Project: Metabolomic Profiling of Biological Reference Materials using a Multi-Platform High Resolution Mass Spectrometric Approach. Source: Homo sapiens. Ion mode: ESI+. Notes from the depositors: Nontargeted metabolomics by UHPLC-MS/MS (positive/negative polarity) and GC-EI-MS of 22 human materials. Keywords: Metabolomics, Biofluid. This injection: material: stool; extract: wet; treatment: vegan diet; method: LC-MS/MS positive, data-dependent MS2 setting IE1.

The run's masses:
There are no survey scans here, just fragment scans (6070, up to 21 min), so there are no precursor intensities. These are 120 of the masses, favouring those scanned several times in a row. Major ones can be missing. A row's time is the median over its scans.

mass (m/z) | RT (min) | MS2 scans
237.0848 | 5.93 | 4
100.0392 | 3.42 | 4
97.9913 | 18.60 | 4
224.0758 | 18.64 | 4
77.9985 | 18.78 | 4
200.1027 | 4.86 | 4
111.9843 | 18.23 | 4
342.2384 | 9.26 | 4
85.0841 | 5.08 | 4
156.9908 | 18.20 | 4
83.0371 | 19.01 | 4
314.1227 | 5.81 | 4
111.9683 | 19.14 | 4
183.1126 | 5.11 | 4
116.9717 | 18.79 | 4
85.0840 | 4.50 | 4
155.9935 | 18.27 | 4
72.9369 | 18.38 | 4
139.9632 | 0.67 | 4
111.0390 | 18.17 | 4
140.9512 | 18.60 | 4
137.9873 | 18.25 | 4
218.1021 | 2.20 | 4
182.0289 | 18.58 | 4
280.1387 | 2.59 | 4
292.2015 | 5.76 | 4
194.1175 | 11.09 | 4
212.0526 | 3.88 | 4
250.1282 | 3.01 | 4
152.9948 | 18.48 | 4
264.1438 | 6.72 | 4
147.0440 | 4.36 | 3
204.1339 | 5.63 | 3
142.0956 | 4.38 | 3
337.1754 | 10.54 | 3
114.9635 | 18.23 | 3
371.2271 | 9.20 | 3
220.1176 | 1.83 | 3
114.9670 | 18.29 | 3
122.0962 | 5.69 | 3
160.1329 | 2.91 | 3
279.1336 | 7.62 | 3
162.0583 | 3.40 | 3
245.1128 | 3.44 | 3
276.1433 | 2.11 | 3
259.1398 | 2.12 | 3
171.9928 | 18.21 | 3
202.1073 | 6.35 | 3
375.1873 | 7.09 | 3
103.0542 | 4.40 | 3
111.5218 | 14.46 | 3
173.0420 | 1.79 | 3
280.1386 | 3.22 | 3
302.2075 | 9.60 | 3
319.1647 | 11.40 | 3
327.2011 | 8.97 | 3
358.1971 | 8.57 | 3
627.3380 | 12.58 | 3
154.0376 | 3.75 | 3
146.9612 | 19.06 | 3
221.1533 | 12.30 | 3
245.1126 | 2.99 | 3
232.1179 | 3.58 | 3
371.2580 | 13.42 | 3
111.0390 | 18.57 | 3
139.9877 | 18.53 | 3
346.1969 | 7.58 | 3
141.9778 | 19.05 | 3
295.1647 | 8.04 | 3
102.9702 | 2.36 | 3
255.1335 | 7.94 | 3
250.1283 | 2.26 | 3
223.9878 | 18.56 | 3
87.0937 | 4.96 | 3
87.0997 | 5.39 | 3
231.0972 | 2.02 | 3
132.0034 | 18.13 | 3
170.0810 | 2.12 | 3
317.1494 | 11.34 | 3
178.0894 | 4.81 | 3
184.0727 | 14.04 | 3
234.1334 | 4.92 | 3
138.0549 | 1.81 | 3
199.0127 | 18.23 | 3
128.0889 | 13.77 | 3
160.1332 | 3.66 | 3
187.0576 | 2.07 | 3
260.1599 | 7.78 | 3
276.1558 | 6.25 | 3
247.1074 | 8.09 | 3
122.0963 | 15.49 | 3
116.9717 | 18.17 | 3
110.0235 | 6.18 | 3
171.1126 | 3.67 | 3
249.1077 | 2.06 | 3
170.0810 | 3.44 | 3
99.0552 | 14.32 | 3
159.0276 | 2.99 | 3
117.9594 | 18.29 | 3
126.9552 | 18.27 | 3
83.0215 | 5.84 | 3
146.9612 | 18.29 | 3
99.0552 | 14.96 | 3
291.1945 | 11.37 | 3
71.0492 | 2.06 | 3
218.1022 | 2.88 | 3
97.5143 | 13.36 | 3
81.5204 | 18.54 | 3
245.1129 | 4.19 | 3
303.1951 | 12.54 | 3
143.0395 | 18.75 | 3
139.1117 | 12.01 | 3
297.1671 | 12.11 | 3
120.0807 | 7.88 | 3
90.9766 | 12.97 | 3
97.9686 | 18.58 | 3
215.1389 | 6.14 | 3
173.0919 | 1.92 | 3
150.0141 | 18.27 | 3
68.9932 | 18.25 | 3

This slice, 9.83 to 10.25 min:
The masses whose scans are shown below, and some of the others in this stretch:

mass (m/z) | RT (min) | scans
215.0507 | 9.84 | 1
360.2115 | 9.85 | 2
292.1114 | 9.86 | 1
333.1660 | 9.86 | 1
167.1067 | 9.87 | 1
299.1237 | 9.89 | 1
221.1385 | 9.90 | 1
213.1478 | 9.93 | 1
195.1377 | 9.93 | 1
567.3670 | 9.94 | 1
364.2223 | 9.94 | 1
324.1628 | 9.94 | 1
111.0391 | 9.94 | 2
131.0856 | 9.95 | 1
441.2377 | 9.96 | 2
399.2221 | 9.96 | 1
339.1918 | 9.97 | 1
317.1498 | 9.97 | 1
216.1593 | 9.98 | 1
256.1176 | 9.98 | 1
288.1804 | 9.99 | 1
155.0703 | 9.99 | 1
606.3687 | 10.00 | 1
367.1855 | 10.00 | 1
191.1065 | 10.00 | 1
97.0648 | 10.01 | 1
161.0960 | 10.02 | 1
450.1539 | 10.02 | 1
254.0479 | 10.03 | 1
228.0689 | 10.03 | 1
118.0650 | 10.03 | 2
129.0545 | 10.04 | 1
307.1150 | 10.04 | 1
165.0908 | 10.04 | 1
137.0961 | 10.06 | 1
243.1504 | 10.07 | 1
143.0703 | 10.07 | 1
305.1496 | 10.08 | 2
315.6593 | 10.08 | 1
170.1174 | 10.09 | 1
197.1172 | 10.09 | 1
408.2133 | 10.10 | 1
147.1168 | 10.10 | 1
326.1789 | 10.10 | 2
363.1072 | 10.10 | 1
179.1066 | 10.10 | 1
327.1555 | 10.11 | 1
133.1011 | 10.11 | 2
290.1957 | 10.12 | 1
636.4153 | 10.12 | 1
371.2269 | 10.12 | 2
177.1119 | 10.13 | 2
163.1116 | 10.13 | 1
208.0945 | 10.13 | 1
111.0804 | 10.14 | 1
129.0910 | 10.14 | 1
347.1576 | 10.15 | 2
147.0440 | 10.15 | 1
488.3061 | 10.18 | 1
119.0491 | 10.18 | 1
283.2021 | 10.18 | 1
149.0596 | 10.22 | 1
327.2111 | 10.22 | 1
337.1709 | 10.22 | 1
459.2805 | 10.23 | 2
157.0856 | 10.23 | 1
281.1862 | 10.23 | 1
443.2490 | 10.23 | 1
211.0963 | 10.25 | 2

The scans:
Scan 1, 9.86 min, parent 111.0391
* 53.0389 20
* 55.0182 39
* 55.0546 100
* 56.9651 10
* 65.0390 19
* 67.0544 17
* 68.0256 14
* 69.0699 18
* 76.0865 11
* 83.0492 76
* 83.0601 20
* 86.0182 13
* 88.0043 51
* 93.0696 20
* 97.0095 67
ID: Unassigned.

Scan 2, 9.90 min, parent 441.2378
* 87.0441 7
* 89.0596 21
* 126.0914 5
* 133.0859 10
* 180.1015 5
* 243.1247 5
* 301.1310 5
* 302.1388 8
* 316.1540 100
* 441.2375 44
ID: Formula candidates: C25H33N2O5+, score 0.75. If C25H33N2O5+: assigned ions: 316.1540 C18H22NO4+, 302.1388 C17H20NO4+, 180.1015 C10H14NO2+, 126.0914 C7H12NO+, 87.0441 C4H7O2+.

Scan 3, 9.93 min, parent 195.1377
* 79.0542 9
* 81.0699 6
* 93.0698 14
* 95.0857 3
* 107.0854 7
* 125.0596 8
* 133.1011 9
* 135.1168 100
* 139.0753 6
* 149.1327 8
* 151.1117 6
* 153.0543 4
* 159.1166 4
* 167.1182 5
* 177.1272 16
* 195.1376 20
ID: Composition C12H19O2+; not identified further. Confidence 1.00.
Assigned peaks: m/z 79.0542 C6H7+; m/z 81.0699 C6H9+; m/z 93.0698 C7H9+; m/z 107.0854 C8H11+ loss of C4H8O2; m/z 125.0596 C7H9O2+ loss of C5H10; m/z 133.1011 C10H13+ loss of C2H6O2; m/z 135.1168 C10H15+ loss of C2H4O2; m/z 139.0753 C8H11O2+ loss of C4H8; m/z 149.1327 C11H17+ loss of CH2O2; m/z 151.1117 C10H15O+ loss of C2H4O; m/z 159.1166 C12H15+ loss of 2 H2O; m/z 177.1272 C12H17O+ loss of H2O; m/z 195.1376 C12H19O2+ precursor

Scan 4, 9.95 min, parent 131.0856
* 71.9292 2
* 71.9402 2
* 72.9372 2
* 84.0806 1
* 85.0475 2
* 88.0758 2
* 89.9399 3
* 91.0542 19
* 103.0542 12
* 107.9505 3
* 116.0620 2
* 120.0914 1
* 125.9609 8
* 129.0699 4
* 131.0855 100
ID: Composition C10H11+; not identified further. Confidence 1.00.
Assigned peaks: m/z 91.0542 C7H7+ loss of C3H4; m/z 103.0542 C8H7+ loss of C2H4; m/z 116.0620 C9H8+•; m/z 131.0855 C10H11+ precursor

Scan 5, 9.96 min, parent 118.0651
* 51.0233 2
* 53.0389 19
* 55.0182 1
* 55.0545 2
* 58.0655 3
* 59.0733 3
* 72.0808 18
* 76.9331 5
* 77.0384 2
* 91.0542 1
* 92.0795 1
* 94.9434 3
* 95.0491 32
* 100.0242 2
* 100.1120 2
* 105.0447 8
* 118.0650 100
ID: Composition C8H8N+; not identified further.

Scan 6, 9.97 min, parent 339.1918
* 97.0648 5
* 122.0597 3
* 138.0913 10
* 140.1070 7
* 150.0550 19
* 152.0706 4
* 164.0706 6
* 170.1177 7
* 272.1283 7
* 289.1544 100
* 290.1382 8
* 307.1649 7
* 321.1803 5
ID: Tentative composition C17H27N2O5+. Confidence 0.51.
Assigned peaks: m/z 97.0648 C6H9O+; m/z 138.0913 C8H12NO+; m/z 140.1070 C8H14NO+; m/z 150.0550 C8H8NO2+; m/z 164.0706 C9H10NO2+; m/z 170.1177 C9H16NO2+; m/z 272.1283 C16H18NO3+; m/z 289.1544 C16H21N2O3+; m/z 290.1382 C16H20NO4+; m/z 307.1649 C16H23N2O4+ loss of CH4O; m/z 321.1803 C17H25N2O4+ loss of H2O

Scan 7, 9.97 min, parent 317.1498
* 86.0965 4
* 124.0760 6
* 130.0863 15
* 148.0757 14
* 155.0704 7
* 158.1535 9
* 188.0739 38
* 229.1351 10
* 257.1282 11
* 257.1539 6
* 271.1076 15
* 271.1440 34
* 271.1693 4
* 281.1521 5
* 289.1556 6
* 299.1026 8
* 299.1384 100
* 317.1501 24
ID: Ion C17H21N2O4+, likely [M+H]+ of C17H20N2O4; structure open. This scan alone may not settle the call. Confidence 0.83.
Assigned peaks: m/z 86.0965 C5H12N+; m/z 124.0760 C7H10NO+; m/z 130.0863 C6H12NO2+; m/z 148.0757 C9H10NO+; m/z 155.0704 C8H11O3+; m/z 257.1282 C15H17N2O2+ loss of C2H4O2; m/z 271.1076 C15H15N2O3+ loss of C2H6O; m/z 271.1440 C16H19N2O2+ loss of CH2O2; m/z 289.1556 C16H21N2O3+ loss of CO; m/z 299.1384 C17H19N2O3+ loss of H2O; m/z 317.1501 C17H21N2O4+ precursor

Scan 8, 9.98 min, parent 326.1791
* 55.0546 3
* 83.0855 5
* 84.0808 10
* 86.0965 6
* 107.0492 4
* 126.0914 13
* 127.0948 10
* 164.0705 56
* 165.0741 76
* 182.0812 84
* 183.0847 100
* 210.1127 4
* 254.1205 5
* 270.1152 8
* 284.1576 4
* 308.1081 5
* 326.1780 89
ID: Low-mass fragments fit 126.0914 C7H12NO+, 86.0965 C5H12N+, 84.0808 C5H10N+.

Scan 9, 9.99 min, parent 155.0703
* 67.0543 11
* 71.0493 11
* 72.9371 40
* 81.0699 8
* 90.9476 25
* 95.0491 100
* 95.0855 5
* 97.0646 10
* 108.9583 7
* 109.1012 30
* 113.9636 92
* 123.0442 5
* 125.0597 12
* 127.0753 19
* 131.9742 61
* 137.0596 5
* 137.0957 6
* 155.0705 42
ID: Composition C8H11O3+; not identified further. Much of the strong signal is not assigned to this ion.

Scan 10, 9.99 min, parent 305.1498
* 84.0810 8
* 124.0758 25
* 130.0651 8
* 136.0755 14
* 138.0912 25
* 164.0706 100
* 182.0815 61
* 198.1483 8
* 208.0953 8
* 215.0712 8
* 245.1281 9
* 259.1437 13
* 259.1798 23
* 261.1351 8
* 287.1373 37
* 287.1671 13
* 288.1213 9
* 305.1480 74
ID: Tentative composition C16H21N2O4+. This scan alone may not settle the call. Confidence 0.78.
Assigned peaks: m/z 84.0810 C5H10N+; m/z 124.0758 C7H10NO+; m/z 130.0651 C9H8N+; m/z 136.0755 C8H10NO+; m/z 138.0912 C8H12NO+; m/z 164.0706 C9H10NO2+; m/z 182.0815 C9H12NO3+; m/z 215.0712 C13H11O3+ loss of C3H10N2O; m/z 245.1281 C14H17N2O2+ loss of C2H4O2; m/z 259.1437 C15H19N2O2+ loss of CH2O2; m/z 305.1480 C16H21N2O4+ precursor

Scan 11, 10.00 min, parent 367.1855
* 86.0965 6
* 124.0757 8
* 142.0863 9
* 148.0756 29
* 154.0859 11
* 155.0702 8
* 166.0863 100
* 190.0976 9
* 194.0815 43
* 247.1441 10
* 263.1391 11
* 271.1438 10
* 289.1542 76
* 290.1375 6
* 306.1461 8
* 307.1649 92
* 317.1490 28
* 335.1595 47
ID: Tentative composition C18H27N2O6+. Confidence 0.87.
Assigned peaks: m/z 86.0965 C5H12N+; m/z 124.0757 C7H10NO+; m/z 142.0863 C7H12NO2+; m/z 148.0756 C9H10NO+; m/z 154.0859 C8H12NO2+; m/z 155.0702 C8H11O3+; m/z 166.0863 C9H12NO2+; m/z 194.0815 C10H12NO3+; m/z 247.1441 C14H19N2O2+; m/z 263.1391 C14H19N2O3+; m/z 271.1438 C16H19N2O2+; m/z 289.1542 C16H21N2O3+ loss of C2H6O3; m/z 290.1375 C16H20NO4+ loss of C2H7NO2; m/z 307.1649 C16H23N2O4+ loss of C2H4O2; m/z 317.1490 C17H21N2O4+; m/z 335.1595 C17H23N2O5+ loss of CH4O

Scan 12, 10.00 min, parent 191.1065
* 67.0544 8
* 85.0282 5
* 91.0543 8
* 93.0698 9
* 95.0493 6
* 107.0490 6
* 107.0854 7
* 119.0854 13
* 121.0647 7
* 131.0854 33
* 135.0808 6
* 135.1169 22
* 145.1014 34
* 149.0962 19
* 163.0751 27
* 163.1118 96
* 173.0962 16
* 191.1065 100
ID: Composition C12H15O2+; not identified further. Confidence 1.00.
Assigned peaks: m/z 67.0544 C5H7+; m/z 85.0282 C4H5O2+; m/z 91.0543 C7H7+; m/z 93.0698 C7H9+ loss of C5H6O2; m/z 95.0493 C6H7O+ loss of C6H8O; m/z 107.0490 C7H7O+ loss of C5H8O; m/z 107.0854 C8H11+ loss of C4H4O2; m/z 119.0854 C9H11+ loss of C3H4O2; m/z 121.0647 C8H9O+ loss of C4H6O; m/z 131.0854 C10H11+ loss of C2H4O2; m/z 135.0808 C9H11O+ loss of C3H4O; m/z 135.1169 C10H15+ loss of C2O2; m/z 145.1014 C11H13+ loss of CH2O2; m/z 149.0962 C10H13O+ loss of C2H2O; m/z 163.0751 C10H11O2+ loss of C2H4; m/z 163.1118 C11H15O+ loss of CO; m/z 173.0962 C12H13O+ loss of H2O; m/z 191.1065 C12H15O2+ precursor

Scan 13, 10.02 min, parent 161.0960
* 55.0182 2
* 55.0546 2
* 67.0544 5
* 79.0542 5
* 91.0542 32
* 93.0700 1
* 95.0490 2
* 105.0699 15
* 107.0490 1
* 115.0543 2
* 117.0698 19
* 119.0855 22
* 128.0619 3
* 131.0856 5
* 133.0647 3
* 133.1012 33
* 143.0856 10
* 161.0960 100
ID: Composition C11H13O+; not identified further. Confidence 1.00.
Assigned peaks: m/z 55.0182 C3H3O+; m/z 55.0546 C4H7+; m/z 67.0544 C5H7+ loss of C6H6O; m/z 79.0542 C6H7+ loss of C5H6O; m/z 91.0542 C7H7+ loss of C4H6O; m/z 95.0490 C6H7O+ loss of C5H6; m/z 105.0699 C8H9+ loss of C3H4O; m/z 107.0490 C7H7O+ loss of C4H6; m/z 115.0543 C9H7+ loss of C2H6O; m/z 117.0698 C9H9+ loss of C2H4O; m/z 119.0855 C9H11+ loss of C2H2O; m/z 131.0856 C10H11+ loss of CH2O; m/z 133.0647 C9H9O+ loss of C2H4; m/z 133.1012 C10H13+ loss of CO; m/z 143.0856 C11H11+ loss of H2O; m/z 161.0960 C11H13O+ precursor

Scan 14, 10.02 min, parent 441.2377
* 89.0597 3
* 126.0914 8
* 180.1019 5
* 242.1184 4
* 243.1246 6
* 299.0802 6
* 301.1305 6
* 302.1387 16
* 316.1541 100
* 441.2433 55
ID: Formula candidates: C25H33N2O5+, score 0.64. If C25H33N2O5+: peaks explained: 316.1541 C18H22NO4+, 302.1387 C17H20NO4+, 180.1019 C10H14NO2+, 126.0914 C7H12NO+.

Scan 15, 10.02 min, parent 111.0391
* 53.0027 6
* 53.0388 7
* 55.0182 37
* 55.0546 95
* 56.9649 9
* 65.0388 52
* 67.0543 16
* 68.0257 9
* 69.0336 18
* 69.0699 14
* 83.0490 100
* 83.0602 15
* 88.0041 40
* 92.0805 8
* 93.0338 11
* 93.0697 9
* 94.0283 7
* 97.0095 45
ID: Unknown.

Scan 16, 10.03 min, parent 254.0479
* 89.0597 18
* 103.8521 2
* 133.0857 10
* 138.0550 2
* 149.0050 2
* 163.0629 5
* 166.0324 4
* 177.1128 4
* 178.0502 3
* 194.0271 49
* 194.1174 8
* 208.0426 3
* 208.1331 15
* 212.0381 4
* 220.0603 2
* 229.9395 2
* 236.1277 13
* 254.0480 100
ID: Ion C11H12NO4S+, likely [M+H]+ of C11H11NO4S; structure open.

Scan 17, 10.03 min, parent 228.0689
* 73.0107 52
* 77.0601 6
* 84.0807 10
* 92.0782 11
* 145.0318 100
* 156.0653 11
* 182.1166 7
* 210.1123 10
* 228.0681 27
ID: Tentative composition C10H14NO3S+. Confidence 0.63.
Assigned peaks: m/z 73.0107 C3H5S+; m/z 77.0601 C3H9O2+; m/z 84.0807 C5H10N+; m/z 145.0318 C6H9O2S+ loss of C4H5NO; m/z 156.0653 C7H10NO3+ loss of C3H4S; m/z 228.0681 C10H14NO3S+ precursor
Candidates for C10H13NO3S [M+H]+, with the chance of each: 16% C=CCSCC(NC(=O)C#CC)C(=O)O (in silico); 84% something else

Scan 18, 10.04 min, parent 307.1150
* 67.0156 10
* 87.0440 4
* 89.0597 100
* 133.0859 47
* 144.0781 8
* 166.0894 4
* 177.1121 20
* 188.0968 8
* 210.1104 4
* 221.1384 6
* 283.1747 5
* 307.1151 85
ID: Tentative composition C14H20NaO6+. Confidence 0.51.
Assigned peaks: m/z 67.0156 C2H4NaO+; m/z 87.0440 C4H7O2+; m/z 89.0597 C4H9O2+; m/z 133.0859 C6H13O3+; m/z 177.1121 C8H17O4+; m/z 307.1151 C14H20NaO6+ precursor

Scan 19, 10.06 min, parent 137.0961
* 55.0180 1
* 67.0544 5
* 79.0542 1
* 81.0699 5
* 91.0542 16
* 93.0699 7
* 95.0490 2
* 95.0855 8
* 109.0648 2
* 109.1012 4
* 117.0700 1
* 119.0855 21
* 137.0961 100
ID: Composition C9H13O+; not identified further. Confidence 0.99.
Assigned peaks: m/z 55.0180 C3H3O+ loss of C6H10; m/z 67.0544 C5H7+ loss of C4H6O; m/z 79.0542 C6H7+ loss of C3H6O; m/z 81.0699 C6H9+ loss of C3H4O; m/z 91.0542 C7H7+ loss of C2H6O; m/z 93.0699 C7H9+ loss of C2H4O; m/z 95.0490 C6H7O+ loss of C3H6; m/z 95.0855 C7H11+ loss of C2H2O; m/z 109.0648 C7H9O+ loss of C2H4; m/z 109.1012 C8H13+ loss of CO; m/z 119.0855 C9H11+ loss of H2O; m/z 137.0961 C9H13O+ precursor

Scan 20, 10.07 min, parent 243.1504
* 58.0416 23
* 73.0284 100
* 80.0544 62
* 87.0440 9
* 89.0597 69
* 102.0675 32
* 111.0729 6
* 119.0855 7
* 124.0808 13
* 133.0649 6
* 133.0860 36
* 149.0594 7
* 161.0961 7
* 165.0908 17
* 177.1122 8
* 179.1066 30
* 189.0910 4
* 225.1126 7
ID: Low-mass fragments fit 119.0855 C9H11+.

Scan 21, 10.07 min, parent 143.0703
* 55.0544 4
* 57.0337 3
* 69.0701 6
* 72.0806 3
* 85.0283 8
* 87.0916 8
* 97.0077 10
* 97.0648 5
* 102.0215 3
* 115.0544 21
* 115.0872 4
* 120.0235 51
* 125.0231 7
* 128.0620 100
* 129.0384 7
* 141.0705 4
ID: Tentative composition C7H11O3+.

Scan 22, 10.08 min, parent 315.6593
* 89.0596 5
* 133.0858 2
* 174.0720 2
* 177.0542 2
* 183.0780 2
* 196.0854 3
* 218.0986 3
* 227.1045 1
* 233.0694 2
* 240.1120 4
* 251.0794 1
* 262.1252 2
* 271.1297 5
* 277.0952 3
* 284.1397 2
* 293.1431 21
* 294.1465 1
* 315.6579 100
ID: Low-mass fragments fit 89.0596 C4H9O2+. Often a marker: 89.0596 (polyethylene glycol unit); isomers are possible.

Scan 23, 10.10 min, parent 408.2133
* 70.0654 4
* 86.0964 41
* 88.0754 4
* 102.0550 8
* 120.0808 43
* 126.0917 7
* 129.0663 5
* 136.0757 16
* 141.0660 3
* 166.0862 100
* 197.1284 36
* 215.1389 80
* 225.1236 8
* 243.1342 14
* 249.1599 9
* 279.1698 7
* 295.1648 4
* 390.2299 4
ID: Tentatively Glu-Ile-Phe, CCC(C)C(NC(=O)C(N)CCC(=O)O)C(=O)NC(Cc1ccccc1)C(=O)O or a related isomer (C20H29N3O6, [M+H]+). Confidence 0.53.
Assigned peaks: m/z 70.0654 C4H8N+; m/z 86.0964 C5H12N+; m/z 102.0550 C4H8NO2+; m/z 120.0808 C8H10N+; m/z 126.0917 C7H12NO+; m/z 129.0663 C5H9N2O2+; m/z 136.0757 C8H10NO+; m/z 166.0862 C9H12NO2+; m/z 197.1284 C10H17N2O2+; m/z 215.1389 C10H19N2O3+; m/z 225.1236 C11H17N2O3+; m/z 243.1342 C11H19N2O4+; m/z 249.1599 C14H21N2O2+; m/z 279.1698 C15H23N2O3+

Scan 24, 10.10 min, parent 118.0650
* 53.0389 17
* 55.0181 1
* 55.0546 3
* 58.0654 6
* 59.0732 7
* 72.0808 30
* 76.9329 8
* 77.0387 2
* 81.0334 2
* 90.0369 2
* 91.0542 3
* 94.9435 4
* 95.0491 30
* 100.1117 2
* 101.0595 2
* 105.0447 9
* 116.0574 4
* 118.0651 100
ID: Composition C8H8N+; not identified further.

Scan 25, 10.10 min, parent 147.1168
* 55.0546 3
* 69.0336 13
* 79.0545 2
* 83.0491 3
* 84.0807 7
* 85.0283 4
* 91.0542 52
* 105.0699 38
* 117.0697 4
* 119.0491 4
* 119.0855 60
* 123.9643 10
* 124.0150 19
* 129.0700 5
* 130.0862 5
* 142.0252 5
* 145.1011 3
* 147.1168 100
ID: Neutral losses: C2H4 to 119.0855, C3H6 to 105.0699, C4H8 to 91.0542. Low-mass fragments fit 145.1011 C11H13+, 119.0855 C9H11+, 117.0697 C9H9+, 105.0699 C8H9+, 91.0542 C7H7+, 55.0546 C4H7+. Often a marker: 91.0542 (benzyl or tropylium); isomers are possible.

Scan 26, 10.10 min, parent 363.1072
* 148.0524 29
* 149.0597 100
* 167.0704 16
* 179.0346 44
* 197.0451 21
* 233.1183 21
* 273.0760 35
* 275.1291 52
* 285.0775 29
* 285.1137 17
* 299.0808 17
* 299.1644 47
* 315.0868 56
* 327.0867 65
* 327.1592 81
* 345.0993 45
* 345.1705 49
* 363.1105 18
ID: Ion C18H19O8+, likely [M+H]+ of C18H18O8; structure open. Confidence 0.71.
Assigned peaks: m/z 148.0524 C9H8O2+•; m/z 149.0597 C9H9O2+; m/z 167.0704 C9H11O3+; m/z 179.0346 C9H7O4+; m/z 197.0451 C9H9O5+; m/z 273.0760 C15H13O5+ loss of C3H6O3; m/z 315.0868 C17H15O6+ loss of CH4O2; m/z 327.0867 C18H15O6+ loss of 2 H2O; m/z 363.1105 C18H19O8+ precursor
Candidates for C18H18O8 [M+H]+, with the chance of each: 14% Secosterigmatocystin, COc1cc(O)c(C(CO)C(O)CO)c2oc3cccc(O)c3c(=O)c12; 86% something else

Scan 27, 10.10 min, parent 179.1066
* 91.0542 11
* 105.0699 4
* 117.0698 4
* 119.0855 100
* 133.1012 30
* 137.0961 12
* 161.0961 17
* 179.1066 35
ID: Composition C11H15O2+; not identified further. Confidence 1.00.
Assigned peaks: m/z 91.0542 C7H7+ loss of C4H8O2; m/z 117.0698 C9H9+ loss of C2H6O2; m/z 119.0855 C9H11+ loss of C2H4O2; m/z 133.1012 C10H13+ loss of CH2O2; m/z 137.0961 C9H13O+ loss of C2H2O; m/z 161.0961 C11H13O+ loss of H2O; m/z 179.1066 C11H15O2+ precursor

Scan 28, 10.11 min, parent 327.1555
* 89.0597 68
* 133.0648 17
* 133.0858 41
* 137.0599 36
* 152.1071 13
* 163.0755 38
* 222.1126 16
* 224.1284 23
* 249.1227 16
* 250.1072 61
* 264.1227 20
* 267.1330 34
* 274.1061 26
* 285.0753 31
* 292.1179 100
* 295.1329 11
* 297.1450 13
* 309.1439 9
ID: Tentative composition C15H23N2O6+. Confidence 0.60.
Assigned peaks: m/z 89.0597 C4H9O2+; m/z 133.0648 C9H9O+; m/z 133.0858 C6H13O3+; m/z 137.0599 C8H9O2+; m/z 152.1071 C9H14NO+; m/z 163.0755 C10H11O2+; m/z 222.1126 C12H16NO3+; m/z 224.1284 C12H18NO3+; m/z 249.1227 C13H17N2O3+ loss of C2H6O3; m/z 250.1072 C13H16NO4+ loss of C2H7NO2; m/z 264.1227 C14H18NO4+ loss of CH5NO2; m/z 267.1330 C13H19N2O4+ loss of C2H4O2; m/z 292.1179 C15H18NO5+ loss of H2O + NH3; m/z 297.1450 C14H21N2O5+ loss of CH2O; m/z 309.1439 C15H21N2O5+ loss of H2O

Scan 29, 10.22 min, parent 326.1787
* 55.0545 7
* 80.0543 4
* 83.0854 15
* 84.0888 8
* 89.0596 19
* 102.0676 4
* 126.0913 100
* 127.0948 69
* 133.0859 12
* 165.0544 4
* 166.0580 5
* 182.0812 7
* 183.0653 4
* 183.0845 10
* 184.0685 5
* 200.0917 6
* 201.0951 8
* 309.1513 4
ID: Low-mass fragments fit 133.0859 C6H13O3+, 126.0913 C7H12NO+, 89.0596 C4H9O2+, 83.0854 C6H11+, 55.0545 C4H7+. Often a marker: 89.0596 (polyethylene glycol unit); isomers are possible.

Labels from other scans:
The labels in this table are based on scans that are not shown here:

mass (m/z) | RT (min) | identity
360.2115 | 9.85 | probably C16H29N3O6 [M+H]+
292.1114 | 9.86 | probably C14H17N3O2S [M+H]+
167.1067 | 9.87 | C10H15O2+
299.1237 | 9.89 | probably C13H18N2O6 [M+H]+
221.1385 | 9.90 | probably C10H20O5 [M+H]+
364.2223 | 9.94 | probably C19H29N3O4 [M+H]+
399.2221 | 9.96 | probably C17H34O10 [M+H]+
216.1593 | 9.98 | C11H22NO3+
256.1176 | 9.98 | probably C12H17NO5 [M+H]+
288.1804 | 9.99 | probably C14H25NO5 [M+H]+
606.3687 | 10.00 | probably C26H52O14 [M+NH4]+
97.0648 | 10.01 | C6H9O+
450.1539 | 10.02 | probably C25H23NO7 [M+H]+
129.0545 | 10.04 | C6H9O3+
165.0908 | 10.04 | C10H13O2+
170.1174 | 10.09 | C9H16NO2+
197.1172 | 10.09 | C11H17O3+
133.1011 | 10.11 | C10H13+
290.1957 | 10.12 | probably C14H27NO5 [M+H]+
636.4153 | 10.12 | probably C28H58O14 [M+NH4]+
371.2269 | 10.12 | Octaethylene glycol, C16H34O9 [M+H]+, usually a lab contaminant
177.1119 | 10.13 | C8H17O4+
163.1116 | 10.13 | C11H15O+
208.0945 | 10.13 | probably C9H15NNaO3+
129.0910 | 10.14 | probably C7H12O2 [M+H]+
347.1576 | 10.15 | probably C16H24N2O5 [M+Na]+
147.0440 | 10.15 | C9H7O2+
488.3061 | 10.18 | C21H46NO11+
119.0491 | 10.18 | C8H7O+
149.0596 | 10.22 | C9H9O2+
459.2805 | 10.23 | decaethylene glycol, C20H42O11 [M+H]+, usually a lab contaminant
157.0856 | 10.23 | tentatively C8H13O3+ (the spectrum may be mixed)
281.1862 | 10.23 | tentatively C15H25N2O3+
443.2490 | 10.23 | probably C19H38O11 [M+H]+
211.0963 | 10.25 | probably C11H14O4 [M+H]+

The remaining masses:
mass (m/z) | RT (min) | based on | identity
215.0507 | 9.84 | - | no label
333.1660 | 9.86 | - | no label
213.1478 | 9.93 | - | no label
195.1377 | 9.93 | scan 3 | C12H19O2+
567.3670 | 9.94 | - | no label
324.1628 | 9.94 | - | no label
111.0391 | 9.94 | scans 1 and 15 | no label
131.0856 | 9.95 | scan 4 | C10H11+
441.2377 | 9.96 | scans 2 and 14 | no label
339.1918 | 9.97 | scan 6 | tentatively C17H27N2O5+
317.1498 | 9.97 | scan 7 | probably C17H20N2O4 [M+H]+
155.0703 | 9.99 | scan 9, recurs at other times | probably C8H11O3+ (the spectrum may be mixed) (perhaps background, or a peak's tail)
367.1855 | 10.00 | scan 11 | tentatively C18H27N2O6+
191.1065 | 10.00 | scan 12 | C12H15O2+
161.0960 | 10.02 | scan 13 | C11H13O+
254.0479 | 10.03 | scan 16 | probably C11H11NO4S [M+H]+
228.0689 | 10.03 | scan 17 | tentatively C10H14NO3S+
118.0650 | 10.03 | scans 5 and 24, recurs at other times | probably C8H8N+ (perhaps background, or a peak's tail)
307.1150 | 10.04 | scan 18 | tentatively C14H20NaO6+
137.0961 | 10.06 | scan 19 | C9H13O+
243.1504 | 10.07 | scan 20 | no label
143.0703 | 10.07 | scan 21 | tentatively C7H11O3+
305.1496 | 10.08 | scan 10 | tentatively C16H21N2O4+
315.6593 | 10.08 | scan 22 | no label
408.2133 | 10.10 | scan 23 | tentatively Glu-Ile-Phe or an isomer, C20H29N3O6 [M+H]+
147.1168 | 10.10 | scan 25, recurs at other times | no label (perhaps background, or a peak's tail)
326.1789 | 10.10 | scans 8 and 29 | no label
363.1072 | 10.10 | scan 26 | probably C18H18O8 [M+H]+
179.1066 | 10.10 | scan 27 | C11H15O2+
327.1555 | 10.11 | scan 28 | tentatively C15H23N2O6+
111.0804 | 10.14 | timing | probably [M+H-H2O]+ of the molecule that gives 129.0910 (C7H12O2)
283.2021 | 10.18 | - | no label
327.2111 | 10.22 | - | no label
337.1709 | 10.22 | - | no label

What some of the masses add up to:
- At 10.14 min, 2 masses probably come from one molecule, C7H12O2: 129.0910 [M+H]+ and 111.0804 [M+H-H2O]+.